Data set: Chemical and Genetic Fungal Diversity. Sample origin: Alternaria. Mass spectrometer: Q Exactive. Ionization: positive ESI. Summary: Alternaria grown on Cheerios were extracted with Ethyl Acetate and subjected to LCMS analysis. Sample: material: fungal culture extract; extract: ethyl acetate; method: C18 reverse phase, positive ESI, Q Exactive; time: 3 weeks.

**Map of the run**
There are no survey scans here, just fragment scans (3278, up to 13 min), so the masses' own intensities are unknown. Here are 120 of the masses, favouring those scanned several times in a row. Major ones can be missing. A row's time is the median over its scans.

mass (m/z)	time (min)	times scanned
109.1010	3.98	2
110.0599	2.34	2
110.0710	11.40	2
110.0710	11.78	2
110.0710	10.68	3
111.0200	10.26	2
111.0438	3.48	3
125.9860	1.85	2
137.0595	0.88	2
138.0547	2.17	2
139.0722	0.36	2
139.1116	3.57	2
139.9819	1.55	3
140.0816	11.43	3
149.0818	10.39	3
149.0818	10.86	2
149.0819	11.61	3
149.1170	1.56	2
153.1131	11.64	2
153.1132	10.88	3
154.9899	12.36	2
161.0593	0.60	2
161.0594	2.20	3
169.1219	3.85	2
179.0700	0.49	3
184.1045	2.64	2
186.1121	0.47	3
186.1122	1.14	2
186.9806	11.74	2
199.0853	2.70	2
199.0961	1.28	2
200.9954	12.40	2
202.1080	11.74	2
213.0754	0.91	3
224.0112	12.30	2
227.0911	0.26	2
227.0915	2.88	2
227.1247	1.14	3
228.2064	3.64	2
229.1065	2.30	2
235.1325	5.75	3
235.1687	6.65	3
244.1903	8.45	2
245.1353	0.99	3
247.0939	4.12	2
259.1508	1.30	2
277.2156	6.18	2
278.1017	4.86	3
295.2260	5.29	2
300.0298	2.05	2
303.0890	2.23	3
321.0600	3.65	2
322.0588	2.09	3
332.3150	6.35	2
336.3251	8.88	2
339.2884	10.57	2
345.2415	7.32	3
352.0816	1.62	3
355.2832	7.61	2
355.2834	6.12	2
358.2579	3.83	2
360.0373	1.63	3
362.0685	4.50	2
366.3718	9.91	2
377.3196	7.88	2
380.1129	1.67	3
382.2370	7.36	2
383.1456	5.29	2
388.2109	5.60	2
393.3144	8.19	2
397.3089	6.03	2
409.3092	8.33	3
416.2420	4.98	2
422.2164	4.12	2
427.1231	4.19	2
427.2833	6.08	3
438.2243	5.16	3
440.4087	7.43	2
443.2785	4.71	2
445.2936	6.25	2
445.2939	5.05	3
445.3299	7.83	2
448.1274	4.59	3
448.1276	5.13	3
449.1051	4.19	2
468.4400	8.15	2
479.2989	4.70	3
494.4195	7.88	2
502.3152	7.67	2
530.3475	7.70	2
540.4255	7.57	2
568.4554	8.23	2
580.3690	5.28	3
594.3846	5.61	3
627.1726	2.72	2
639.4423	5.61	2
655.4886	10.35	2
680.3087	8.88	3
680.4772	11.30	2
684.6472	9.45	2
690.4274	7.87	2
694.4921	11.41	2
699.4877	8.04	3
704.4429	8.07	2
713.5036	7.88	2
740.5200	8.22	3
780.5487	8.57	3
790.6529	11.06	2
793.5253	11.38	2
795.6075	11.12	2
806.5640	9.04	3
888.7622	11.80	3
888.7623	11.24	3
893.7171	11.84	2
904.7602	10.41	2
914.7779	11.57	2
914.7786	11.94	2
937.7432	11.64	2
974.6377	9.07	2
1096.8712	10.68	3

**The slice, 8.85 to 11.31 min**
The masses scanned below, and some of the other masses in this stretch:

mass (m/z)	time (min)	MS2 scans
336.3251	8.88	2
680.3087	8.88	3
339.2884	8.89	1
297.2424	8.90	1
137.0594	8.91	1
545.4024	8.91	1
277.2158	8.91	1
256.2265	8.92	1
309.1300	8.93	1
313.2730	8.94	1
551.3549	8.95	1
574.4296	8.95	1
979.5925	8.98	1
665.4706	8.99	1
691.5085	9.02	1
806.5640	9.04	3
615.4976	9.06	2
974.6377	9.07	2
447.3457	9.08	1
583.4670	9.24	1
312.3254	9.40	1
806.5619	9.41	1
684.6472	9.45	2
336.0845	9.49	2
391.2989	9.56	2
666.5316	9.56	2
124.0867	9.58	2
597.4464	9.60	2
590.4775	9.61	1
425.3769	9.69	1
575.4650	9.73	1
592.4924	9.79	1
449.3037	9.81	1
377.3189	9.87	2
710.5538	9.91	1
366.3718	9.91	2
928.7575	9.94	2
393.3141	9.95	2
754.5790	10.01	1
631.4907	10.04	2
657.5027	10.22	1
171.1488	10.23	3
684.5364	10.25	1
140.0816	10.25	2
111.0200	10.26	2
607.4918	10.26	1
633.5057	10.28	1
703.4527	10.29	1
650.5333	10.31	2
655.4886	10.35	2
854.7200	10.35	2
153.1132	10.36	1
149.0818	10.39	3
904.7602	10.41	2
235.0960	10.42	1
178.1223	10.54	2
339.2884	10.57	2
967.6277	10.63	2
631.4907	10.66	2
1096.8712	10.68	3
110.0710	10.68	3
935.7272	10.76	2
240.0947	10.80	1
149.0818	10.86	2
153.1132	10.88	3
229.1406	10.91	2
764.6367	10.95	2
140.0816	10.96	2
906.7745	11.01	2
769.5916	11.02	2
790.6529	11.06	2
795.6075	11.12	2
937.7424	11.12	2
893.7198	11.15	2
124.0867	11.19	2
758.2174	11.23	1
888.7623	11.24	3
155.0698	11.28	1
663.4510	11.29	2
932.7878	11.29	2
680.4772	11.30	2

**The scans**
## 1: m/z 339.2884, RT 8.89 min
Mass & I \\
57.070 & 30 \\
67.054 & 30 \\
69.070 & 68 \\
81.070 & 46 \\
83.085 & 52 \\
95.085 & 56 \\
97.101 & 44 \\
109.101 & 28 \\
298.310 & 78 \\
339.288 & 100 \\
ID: The ion is C21H39O3+. Confidence 1.00.
Peak formulas, by exact mass:
- 339.288 = C21H39O3+ precursor
- 109.101 = C8H13+
- 97.101 = C7H13+
- 95.085 = C7H11+
- 83.085 = C6H11+
- 81.070 = C6H9+
- 69.070 = C5H9+
- 67.054 = C5H7+
- 57.070 = C4H9+

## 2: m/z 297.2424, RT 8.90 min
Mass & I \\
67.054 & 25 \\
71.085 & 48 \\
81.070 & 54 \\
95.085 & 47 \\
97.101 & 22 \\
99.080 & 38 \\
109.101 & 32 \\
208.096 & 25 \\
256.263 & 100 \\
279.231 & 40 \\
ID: The ion is C18H33O3+. Confidence 1.00.
Peak formulas, by exact mass:
- 279.231 = C18H31O2+ (loss of H2O)
- 109.101 = C8H13+
- 99.080 = C6H11O+
- 97.101 = C7H13+
- 95.085 = C7H11+
- 81.070 = C6H9+
- 71.085 = C5H11+
- 67.054 = C5H7+

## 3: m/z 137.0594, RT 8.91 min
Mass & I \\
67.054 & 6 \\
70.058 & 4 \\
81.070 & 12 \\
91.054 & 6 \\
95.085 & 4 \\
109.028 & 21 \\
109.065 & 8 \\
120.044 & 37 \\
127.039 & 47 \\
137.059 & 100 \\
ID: The ion is C8H9O2+.

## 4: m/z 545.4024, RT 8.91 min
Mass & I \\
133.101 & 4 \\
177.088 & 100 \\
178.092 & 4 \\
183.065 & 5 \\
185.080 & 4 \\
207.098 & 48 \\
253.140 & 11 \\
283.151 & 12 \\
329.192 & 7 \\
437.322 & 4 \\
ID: No formula scored well. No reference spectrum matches.

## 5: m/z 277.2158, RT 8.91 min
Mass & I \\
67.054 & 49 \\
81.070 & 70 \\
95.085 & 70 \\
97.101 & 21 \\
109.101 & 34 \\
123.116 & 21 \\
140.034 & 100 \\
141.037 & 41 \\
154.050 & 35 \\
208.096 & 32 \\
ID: The ion is C18H29O2+. A better scan would help confirm this. Confidence 0.97.
Peak formulas, by exact mass:
- 123.116 = C9H15+
- 109.101 = C8H13+
- 97.101 = C7H13+
- 95.085 = C7H11+
- 81.070 = C6H9+
- 67.054 = C5H7+

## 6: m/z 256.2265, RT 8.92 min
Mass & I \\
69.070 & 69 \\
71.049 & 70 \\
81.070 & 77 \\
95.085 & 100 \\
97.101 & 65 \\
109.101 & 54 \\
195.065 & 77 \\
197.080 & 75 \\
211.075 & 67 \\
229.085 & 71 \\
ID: Best ion formula, uncertain: C15H30NO2+. Confidence 0.89.
Peak formulas, by exact mass:
- 109.101 = C8H13+
- 97.101 = C7H13+
- 95.085 = C7H11+
- 81.070 = C6H9+
- 71.049 = C4H7O+
- 69.070 = C5H9+

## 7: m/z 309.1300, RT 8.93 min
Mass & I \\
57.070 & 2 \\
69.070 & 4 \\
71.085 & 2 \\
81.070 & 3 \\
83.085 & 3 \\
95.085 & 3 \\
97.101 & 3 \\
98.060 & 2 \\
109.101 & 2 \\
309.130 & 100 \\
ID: Likely formula C14H22O6 ([M+Na]+, ion C14H22NaO6+). Confidence 0.74.
Peak formulas, by exact mass:
- 309.130 = C14H22NaO6+ precursor
- 109.101 = C8H13+
- 97.101 = C7H13+
- 95.085 = C7H11+
- 83.085 = C6H11+
- 81.070 = C6H9+
- 71.085 = C5H11+
- 69.070 = C5H9+
- 57.070 = C4H9+

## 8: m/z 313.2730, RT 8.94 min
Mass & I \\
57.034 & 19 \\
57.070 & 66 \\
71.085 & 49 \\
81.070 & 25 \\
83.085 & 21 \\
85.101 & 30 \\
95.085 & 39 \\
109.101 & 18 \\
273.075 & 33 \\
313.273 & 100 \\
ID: Probably MG 16:0, C19H38O4, as [M+H-H2O]+. Confidence 0.81.
Peak formulas, by exact mass:
- 313.273 = C19H37O3+ precursor
- 109.101 = C8H13+
- 95.085 = C7H11+
- 85.101 = C6H13+
- 83.085 = C6H11+
- 81.070 = C6H9+
- 71.085 = C5H11+
- 57.070 = C4H9+
- 57.034 = C3H5O+

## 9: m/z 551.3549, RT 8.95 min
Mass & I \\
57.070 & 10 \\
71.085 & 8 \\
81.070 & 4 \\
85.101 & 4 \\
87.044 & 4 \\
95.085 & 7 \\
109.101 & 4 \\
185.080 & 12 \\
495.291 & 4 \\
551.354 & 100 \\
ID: Likely formula C29H52O8 ([M+Na]+, ion C29H52NaO8+). A better scan would help confirm this. Confidence 0.89.
Peak formulas, by exact mass:
- 551.354 = C29H52NaO8+ precursor
- 495.291 = C25H44NaO8+ (loss of C4H8)
- 185.080 = C9H13O4+
- 109.101 = C8H13+
- 95.085 = C7H11+
- 87.044 = C4H7O2+
- 85.101 = C6H13+
- 81.070 = C6H9+
- 71.085 = C5H11+
- 57.070 = C4H9+
Possible structures for C29H52O8 [M+Na]+ (probability):
- CCCCCCC(C)(C)c1ccc(OCCOCCOCCOCCOCCOCCOCCO)cc1 0.13
- other 0.87

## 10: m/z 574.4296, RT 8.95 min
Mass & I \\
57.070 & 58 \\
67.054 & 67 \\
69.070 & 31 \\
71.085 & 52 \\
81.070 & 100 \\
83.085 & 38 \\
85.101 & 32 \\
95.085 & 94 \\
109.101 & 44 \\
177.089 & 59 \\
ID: Best ion formula, uncertain: C31H60NO8+. This ion alone may not settle the call. Confidence 0.57.
Peak formulas, by exact mass:
- 109.101 = C8H13+
- 95.085 = C7H11+
- 85.101 = C6H13+
- 83.085 = C6H11+
- 81.070 = C6H9+
- 71.085 = C5H11+
- 69.070 = C5H9+
- 67.054 = C5H7+
- 57.070 = C4H9+

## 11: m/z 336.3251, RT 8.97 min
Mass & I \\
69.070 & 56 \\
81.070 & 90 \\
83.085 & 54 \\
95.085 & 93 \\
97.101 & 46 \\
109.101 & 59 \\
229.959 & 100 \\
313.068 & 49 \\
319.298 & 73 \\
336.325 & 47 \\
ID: The ion is C22H42NO+. Confidence 0.99.
Peak formulas, by exact mass:
- 336.325 = C22H42NO+ precursor
- 319.298 = C22H39O+ (loss of NH3)
- 109.101 = C8H13+
- 97.101 = C7H13+
- 95.085 = C7H11+
- 83.085 = C6H11+
- 81.070 = C6H9+
- 69.070 = C5H9+

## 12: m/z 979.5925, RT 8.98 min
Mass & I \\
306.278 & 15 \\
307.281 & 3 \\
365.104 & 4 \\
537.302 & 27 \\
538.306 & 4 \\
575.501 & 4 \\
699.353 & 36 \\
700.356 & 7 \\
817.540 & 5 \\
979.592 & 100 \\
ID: Precursor loses C6H10O5 to 817.540. No formula scored well. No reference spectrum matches.

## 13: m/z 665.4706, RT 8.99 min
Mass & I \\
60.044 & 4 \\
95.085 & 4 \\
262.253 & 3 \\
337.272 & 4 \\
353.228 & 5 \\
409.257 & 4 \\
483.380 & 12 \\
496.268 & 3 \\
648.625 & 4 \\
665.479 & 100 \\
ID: Fragments with one fitting formula: 95.085 C7H11+, 60.044 C2H6NO+. Candidate ion formulas, none certain: C37H65N2O8+, score 0.09. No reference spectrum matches.

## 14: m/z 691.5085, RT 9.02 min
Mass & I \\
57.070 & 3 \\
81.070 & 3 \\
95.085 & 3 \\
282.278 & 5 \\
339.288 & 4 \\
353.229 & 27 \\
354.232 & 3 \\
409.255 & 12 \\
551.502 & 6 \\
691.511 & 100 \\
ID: Fragments with one fitting formula: 95.085 C7H11+, 81.070 C6H9+, 57.070 C4H9+. Candidate ion formulas, none certain: C36H71N2O10+, score 0.39; C39H72NaO8+, score 0.14. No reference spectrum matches.

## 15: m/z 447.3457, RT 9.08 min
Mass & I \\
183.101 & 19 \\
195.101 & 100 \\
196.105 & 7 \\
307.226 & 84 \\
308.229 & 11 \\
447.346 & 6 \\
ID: Best ion formula, uncertain: C28H47O4+. Confidence 0.80.
Peak formulas, by exact mass:
- 447.346 = C28H47O4+ precursor
- 307.226 = C19H31O3+
- 195.101 = C11H15O3+
- 183.101 = C10H15O3+

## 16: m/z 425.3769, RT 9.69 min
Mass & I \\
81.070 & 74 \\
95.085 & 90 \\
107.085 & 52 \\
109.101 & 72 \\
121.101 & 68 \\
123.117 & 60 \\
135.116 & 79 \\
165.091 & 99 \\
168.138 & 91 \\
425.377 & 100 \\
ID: The ion is C30H49O+. Confidence 1.00.
Peak formulas, by exact mass:
- 425.377 = C30H49O+ precursor
- 135.116 = C10H15+
- 123.117 = C9H15+
- 121.101 = C9H13+
- 109.101 = C8H13+
- 107.085 = C8H11+
- 95.085 = C7H11+
- 81.070 = C6H9+

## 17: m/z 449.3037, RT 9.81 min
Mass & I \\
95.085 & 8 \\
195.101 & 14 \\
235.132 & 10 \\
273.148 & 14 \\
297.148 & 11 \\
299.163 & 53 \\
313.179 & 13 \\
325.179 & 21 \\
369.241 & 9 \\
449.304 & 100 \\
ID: Best ion formula, uncertain: C30H41O3+. Confidence 0.70.
Peak formulas, by exact mass:
- 449.304 = C30H41O3+ precursor
- 369.241 = C24H33O3+ (loss of C6H8)
- 325.179 = C21H25O3+
- 313.179 = C20H25O3+
- 299.163 = C19H23O3+
- 297.148 = C19H21O3+
- 273.148 = C17H21O3+
- 235.132 = C14H19O3+
- 195.101 = C11H15O3+
- 95.085 = C7H11+

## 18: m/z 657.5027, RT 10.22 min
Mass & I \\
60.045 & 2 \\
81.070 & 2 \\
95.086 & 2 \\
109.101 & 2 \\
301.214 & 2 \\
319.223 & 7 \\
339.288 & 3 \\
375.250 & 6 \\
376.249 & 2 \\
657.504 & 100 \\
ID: Best ion formula, uncertain: C39H70NaO6+.
Peak formulas, by exact mass:
- 657.504 = C39H70NaO6+ precursor
- 375.250 = C21H36NaO4+
- 339.288 = C21H39O3+
- 319.223 = C18H32NaO3+
- 301.214 = C18H30NaO2+
- 109.101 = C8H13+
- 95.086 = C7H11+
- 81.070 = C6H9+

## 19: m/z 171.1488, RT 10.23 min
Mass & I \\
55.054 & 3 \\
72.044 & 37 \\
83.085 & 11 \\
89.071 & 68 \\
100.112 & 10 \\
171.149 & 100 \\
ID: Likely formula C9H18N2O ([M+H]+, ion C9H19N2O+). Confidence 0.89.
Peak formulas, by exact mass:
- 171.149 = C9H19N2O+ precursor
- 100.112 = C6H14N+ (loss of C3H5NO)
- 89.071 = C3H9N2O+ (loss of C6H10)
- 83.085 = C6H11+ (loss of C3H8N2O)
- 72.044 = C3H6NO+ (loss of C6H13N)
- 55.054 = C4H7+
Possible structures for C9H18N2O [M+H]+ (probability):
- 3-Cyclohexyl-1,1-dimethylurea, CN(C)C(=O)NC1CCCCC1 0.28
- other 0.72

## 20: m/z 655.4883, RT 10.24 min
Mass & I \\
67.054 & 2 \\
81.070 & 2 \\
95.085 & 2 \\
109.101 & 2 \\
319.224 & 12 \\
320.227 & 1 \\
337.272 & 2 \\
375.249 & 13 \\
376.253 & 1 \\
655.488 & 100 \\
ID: Best ion formula, uncertain: C39H68NaO6+.
Peak formulas, by exact mass:
- 655.488 = C39H68NaO6+ precursor
- 375.249 = C21H36NaO4+
- 337.272 = C21H37O3+
- 319.224 = C18H32NaO3+
- 109.101 = C8H13+
- 95.085 = C7H11+
- 81.070 = C6H9+
- 67.054 = C5H7+

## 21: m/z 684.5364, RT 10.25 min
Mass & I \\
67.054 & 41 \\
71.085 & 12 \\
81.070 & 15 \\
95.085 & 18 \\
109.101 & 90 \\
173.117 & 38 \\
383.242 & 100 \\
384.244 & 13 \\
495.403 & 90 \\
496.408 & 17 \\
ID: Best ion formula, uncertain: C39H74NO8+.
Peak formulas, by exact mass:
- 495.403 = C30H55O5+
- 383.242 = C21H35O6+
- 173.117 = C9H17O3+
- 109.101 = C8H13+
- 95.085 = C7H11+
- 81.070 = C6H9+
- 71.085 = C5H11+
- 67.054 = C5H7+

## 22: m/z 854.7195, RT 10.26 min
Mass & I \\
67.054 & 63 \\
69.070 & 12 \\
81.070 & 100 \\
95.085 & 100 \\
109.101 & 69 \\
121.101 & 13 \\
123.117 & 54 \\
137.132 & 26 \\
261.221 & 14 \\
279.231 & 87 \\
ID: Likely formula C54H92O6 ([M+NH4]+, ion C54H96NO6+). A better scan would help confirm this. Confidence 0.88.
Peak formulas, by exact mass:
- 279.231 = C18H31O2+
- 261.221 = C18H29O+
- 137.132 = C10H17+
- 123.117 = C9H15+
- 121.101 = C9H13+
- 109.101 = C8H13+
- 95.085 = C7H11+
- 81.070 = C6H9+
- 69.070 = C5H9+
- 67.054 = C5H7+

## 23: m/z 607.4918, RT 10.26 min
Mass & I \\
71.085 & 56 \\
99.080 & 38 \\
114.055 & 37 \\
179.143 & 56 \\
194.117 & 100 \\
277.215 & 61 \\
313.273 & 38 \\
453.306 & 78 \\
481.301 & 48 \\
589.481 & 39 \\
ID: The ion is C37H67O6+. Confidence 0.99.
Peak formulas, by exact mass:
- 589.481 = C37H65O5+ (loss of H2O)
- 313.273 = C19H37O3+
- 277.215 = C18H29O2+
- 179.143 = C12H19O+
- 99.080 = C6H11O+
- 71.085 = C5H11+

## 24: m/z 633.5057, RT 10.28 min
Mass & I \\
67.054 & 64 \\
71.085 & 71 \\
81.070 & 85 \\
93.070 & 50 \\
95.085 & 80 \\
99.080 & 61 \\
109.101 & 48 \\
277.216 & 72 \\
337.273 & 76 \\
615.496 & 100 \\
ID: Best ion formula, uncertain: C39H69O6+.
Peak formulas, by exact mass:
- 615.496 = C39H67O5+ (loss of H2O)
- 337.273 = C21H37O3+
- 277.216 = C18H29O2+
- 109.101 = C8H13+
- 99.080 = C6H11O+
- 95.085 = C7H11+
- 93.070 = C7H9+
- 81.070 = C6H9+
- 71.085 = C5H11+
- 67.054 = C5H7+

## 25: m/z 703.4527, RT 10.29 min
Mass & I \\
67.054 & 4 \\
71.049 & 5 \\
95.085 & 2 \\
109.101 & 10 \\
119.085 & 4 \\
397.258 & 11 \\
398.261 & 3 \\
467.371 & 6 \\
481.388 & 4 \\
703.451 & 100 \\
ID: Best ion formula, uncertain: C42H64NaO7+. This ion alone may not settle the call. Confidence 0.61.
Peak formulas, by exact mass:
- 703.451 = C42H64NaO7+ precursor
- 481.388 = C29H53O5+
- 397.258 = C22H37O6+
- 119.085 = C9H11+
- 109.101 = C8H13+
- 95.085 = C7H11+
- 71.049 = C4H7O+
- 67.054 = C5H7+

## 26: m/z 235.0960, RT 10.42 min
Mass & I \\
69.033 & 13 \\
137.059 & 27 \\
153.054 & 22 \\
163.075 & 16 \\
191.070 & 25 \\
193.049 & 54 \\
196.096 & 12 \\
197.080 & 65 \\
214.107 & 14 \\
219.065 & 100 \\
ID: Likely formula C13H14O4 ([M+H]+, ion C13H15O4+). Confidence 0.83.
Peak formulas, by exact mass:
- 219.065 = C12H11O4+ (loss of CH4)
- 197.080 = C10H13O4+ (loss of C3H2)
- 193.049 = C10H9O4+ (loss of C3H6)
- 191.070 = C11H11O3+ (loss of C2H4O)
- 163.075 = C10H11O2+ (loss of C3H4O2)
- 153.054 = C8H9O3+ (loss of C5H6O)
- 137.059 = C8H9O2+ (loss of C5H6O2)
- 69.033 = C4H5O+

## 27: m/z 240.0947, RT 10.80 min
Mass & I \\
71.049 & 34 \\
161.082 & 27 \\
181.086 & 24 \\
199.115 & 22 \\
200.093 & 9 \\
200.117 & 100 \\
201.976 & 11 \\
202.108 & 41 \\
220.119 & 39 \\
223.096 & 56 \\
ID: Fragments with one fitting formula: 161.082 C8H9N4+, 71.049 C4H7O+. No formula scored well. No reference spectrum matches.

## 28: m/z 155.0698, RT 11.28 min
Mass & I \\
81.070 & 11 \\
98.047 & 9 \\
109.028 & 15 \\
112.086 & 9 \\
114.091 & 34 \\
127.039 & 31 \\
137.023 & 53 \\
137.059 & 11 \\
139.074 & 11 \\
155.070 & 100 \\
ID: Precursor loses H2O to 137.059, C2H4 to 127.039, C2H6O to 109.028, C2H2O3 to 81.070. Fragments with one fitting formula: 127.039 C6H7O3+, 109.028 C6H5O2+, 81.070 C6H9+. No formula scored well. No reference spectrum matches.

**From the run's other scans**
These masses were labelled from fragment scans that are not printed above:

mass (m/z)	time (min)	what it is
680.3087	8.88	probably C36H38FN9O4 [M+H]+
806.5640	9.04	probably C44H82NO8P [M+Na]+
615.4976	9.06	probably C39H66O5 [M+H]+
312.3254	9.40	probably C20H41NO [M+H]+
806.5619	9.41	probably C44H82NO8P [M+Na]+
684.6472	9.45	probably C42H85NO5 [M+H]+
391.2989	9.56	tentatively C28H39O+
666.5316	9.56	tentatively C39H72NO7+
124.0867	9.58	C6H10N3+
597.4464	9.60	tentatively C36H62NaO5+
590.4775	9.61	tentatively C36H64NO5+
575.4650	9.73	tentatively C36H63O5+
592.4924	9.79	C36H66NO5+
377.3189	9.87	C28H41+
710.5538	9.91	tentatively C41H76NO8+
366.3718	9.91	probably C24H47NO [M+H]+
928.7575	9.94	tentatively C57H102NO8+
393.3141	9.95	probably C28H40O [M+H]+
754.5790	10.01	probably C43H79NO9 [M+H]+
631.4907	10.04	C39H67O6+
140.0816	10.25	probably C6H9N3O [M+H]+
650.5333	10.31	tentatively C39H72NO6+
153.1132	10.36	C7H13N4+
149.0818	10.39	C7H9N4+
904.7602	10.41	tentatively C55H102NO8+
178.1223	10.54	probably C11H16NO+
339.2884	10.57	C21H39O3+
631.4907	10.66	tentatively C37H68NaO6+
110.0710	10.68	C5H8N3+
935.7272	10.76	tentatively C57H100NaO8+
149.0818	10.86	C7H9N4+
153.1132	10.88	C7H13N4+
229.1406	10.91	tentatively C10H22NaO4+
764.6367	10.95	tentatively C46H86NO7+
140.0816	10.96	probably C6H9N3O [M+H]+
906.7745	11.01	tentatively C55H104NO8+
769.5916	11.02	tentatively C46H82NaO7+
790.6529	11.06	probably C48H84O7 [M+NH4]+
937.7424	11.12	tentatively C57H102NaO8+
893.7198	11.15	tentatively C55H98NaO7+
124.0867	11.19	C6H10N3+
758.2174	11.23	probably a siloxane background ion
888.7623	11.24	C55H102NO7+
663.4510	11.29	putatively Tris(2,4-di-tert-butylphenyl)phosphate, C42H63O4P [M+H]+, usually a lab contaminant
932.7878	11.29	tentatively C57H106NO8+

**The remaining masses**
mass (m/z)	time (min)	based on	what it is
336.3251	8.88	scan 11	C22H42NO+
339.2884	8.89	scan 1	C21H39O3+
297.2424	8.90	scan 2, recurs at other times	C18H33O3+ (perhaps background, or a peak's tail)
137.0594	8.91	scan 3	probably C8H9O2+
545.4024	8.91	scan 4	not assigned
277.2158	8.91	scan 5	probably C18H29O2+
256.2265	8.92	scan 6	tentatively C15H30NO2+
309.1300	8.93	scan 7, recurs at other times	probably C14H22O6 [M+Na]+ (perhaps background, or a peak's tail)
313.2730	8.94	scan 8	likely MG 16:0, C19H38O4 [M+H-H2O]+
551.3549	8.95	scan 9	probably C29H52O8 [M+Na]+
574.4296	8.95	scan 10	tentatively C31H60NO8+
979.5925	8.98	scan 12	not assigned
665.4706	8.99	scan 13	not assigned
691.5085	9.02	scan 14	not assigned
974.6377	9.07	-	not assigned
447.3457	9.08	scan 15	tentatively C28H47O4+
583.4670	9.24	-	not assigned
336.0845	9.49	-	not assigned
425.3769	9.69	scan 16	C30H49O+
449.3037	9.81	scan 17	tentatively C30H41O3+
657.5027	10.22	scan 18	tentatively C39H70NaO6+
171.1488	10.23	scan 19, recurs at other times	probably C9H18N2O [M+H]+ (perhaps background, or a peak's tail)
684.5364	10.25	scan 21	tentatively C39H74NO8+
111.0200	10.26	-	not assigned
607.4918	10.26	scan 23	C37H67O6+
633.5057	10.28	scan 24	tentatively C39H69O6+
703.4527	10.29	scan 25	tentatively C42H64NaO7+
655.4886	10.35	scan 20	tentatively C39H68NaO6+
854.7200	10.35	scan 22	probably C54H92O6 [M+NH4]+
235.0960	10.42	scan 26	probably C13H14O4 [M+H]+
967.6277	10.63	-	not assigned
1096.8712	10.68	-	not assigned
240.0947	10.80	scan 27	not assigned
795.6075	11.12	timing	probably [M+Na]+ of the molecule that gives 790.6529 (C48H84O7)
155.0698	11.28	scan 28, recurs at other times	not assigned (perhaps background, or a peak's tail)
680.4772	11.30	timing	probably [M+NH4]+ of the molecule that gives 663.4510 (putatively Tris(2,4-di-tert-butylphenyl)phosphate), usually a lab contaminant

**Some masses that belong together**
- At 11.06 min, 2 masses probably come from one molecule, C48H84O7: 790.6529 [M+NH4]+ and 795.6075 [M+Na]+.
- At 11.29 min, 2 masses probably come from one molecule, putatively Tris(2,4-di-tert-butylphenyl)phosphate (C42H63O4P), usually a lab contaminant: 663.4510 [M+H]+ and 680.4772 [M+NH4]+.